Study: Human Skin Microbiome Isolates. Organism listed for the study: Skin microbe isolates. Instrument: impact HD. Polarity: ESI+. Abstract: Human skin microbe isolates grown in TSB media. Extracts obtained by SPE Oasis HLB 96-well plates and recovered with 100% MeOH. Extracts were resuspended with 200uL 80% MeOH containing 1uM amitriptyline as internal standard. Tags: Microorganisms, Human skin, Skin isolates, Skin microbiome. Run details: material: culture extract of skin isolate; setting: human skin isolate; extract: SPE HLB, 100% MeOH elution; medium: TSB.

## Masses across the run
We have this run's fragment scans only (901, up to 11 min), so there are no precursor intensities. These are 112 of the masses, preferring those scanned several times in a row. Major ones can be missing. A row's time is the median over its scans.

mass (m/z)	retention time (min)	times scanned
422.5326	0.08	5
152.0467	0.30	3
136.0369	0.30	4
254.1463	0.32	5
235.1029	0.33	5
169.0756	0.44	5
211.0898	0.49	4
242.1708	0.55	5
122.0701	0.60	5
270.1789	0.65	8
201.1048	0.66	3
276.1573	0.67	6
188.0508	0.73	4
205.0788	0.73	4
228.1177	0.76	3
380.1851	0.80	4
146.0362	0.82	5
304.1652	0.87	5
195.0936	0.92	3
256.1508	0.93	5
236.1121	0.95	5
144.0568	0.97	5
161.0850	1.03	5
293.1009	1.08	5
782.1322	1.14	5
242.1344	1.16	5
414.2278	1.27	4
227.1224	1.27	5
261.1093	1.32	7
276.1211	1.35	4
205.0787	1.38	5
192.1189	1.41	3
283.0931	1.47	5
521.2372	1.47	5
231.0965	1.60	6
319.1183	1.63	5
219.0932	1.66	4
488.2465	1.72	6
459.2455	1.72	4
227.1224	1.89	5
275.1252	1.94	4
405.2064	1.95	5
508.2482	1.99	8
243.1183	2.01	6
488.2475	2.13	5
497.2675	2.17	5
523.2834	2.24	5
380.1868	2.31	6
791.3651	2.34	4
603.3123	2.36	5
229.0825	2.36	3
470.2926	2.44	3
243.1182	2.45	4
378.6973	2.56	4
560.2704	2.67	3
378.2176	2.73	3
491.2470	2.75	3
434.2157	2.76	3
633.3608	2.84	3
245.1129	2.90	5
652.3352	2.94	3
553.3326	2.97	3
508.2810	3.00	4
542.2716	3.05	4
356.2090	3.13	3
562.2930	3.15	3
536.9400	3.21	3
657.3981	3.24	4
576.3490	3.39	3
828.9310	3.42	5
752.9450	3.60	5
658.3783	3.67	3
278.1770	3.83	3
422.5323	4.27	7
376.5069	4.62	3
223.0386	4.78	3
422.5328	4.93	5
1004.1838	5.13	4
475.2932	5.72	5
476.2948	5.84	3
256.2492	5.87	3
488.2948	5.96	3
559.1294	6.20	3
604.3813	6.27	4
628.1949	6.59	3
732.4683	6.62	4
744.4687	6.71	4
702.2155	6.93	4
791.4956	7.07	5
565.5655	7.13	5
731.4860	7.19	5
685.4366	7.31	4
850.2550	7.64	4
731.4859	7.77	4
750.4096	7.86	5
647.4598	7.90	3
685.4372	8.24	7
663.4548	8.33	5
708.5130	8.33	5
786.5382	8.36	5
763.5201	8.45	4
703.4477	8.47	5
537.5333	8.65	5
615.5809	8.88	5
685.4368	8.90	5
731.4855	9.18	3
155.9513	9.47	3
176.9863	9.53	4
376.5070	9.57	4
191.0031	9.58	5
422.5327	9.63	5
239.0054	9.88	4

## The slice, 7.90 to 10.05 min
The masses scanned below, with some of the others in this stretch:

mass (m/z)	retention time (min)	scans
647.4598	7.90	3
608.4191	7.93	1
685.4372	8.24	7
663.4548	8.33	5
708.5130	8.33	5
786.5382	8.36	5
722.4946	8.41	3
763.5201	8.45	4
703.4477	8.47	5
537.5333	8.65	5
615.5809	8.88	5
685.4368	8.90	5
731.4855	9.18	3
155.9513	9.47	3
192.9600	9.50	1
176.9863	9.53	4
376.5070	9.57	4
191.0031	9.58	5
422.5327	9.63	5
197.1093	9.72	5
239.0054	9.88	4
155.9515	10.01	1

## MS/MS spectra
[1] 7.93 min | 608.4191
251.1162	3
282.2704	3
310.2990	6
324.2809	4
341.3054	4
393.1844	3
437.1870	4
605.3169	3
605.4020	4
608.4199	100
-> Ion formula probably C31H64NO6P2+. A better scan would help confirm this.

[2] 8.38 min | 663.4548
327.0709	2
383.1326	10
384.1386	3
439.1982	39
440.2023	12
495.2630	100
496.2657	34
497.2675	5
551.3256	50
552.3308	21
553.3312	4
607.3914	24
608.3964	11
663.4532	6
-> Composition C42H64O4P+; not identified further. A better scan would help confirm this.

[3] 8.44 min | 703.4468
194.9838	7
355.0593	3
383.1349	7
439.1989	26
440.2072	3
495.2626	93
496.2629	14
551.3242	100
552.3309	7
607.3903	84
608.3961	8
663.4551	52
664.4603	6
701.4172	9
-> Ion formula probably C42H65NaO5P+.
Peak formulas, by exact mass: 663.4551: C42H64O4P+ (HNaO lost); 551.3242: C32H49NaO4P+ (C10H16O lost); 495.2626: C28H41NaO4P+

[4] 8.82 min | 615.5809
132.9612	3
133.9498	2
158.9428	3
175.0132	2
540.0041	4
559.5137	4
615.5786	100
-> Reads as inorganic or metal-containing ion.

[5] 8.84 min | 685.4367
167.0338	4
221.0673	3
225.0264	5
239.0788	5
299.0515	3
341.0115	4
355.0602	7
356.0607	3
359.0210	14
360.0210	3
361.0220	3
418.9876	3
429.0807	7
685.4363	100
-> Ion formula probably C42H63NaO4P+. This ion alone may not settle the call.

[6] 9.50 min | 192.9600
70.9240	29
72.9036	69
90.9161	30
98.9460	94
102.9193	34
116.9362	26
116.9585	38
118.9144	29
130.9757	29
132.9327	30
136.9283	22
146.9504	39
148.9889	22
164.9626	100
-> Reads as inorganic or metal-containing ion.

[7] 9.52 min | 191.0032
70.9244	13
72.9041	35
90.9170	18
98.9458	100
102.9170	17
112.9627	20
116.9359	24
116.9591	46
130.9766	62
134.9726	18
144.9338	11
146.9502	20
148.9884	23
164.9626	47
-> Reads as inorganic or metal-containing ion.

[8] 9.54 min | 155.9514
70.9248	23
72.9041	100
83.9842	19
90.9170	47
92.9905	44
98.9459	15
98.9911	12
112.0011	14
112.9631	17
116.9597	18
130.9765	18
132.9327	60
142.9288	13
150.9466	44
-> Reads as inorganic or metal-containing ion.

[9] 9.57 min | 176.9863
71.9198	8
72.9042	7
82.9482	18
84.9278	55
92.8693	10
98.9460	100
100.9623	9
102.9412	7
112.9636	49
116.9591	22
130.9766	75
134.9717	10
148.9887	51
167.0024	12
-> Reads as inorganic or metal-containing ion.

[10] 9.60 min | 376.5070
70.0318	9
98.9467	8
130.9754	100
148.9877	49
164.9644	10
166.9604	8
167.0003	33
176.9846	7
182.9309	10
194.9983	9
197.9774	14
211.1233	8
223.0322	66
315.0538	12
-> Reads as inorganic or metal-containing ion. A better scan would help confirm this.

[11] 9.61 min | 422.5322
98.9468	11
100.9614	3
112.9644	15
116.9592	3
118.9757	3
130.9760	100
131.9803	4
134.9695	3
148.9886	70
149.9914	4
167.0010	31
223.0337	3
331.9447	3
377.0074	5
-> Reads as inorganic or metal-containing ion.

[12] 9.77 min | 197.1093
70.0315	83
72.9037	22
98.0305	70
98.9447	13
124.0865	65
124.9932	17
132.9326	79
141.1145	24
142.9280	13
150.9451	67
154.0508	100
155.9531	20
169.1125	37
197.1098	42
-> Reads as inorganic or metal-containing ion. A better scan would help confirm this.

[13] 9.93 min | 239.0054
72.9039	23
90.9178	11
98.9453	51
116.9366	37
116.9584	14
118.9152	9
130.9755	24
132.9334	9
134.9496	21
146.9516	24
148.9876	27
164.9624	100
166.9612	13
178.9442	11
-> Reads as inorganic or metal-containing ion.

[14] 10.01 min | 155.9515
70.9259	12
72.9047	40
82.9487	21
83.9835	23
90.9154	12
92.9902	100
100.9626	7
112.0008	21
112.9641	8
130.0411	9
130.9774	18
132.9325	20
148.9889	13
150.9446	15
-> Reads as inorganic or metal-containing ion.

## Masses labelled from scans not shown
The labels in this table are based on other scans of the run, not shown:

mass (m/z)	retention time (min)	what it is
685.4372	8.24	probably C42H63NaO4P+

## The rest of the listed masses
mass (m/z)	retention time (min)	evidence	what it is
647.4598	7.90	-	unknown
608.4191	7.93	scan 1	tentatively C31H64NO6P2+
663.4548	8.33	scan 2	probably C42H64O4P+
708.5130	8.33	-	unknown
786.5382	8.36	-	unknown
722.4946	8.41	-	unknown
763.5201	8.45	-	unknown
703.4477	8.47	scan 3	tentatively C42H65NaO5P+
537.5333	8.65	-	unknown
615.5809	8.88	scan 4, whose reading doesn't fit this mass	unknown
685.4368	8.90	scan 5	tentatively C42H63NaO4P+
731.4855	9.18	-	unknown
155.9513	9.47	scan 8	probably an inorganic or metal-containing ion
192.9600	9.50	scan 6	probably an inorganic or metal-containing ion
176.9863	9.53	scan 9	probably an inorganic or metal-containing ion
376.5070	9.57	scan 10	probably an inorganic or metal-containing ion
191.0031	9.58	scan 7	probably an inorganic or metal-containing ion
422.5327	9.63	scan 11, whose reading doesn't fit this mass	unknown
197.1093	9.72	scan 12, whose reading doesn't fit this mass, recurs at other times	unknown (perhaps background, or a peak's tail)
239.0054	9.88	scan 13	probably an inorganic or metal-containing ion
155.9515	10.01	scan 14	probably an inorganic or metal-containing ion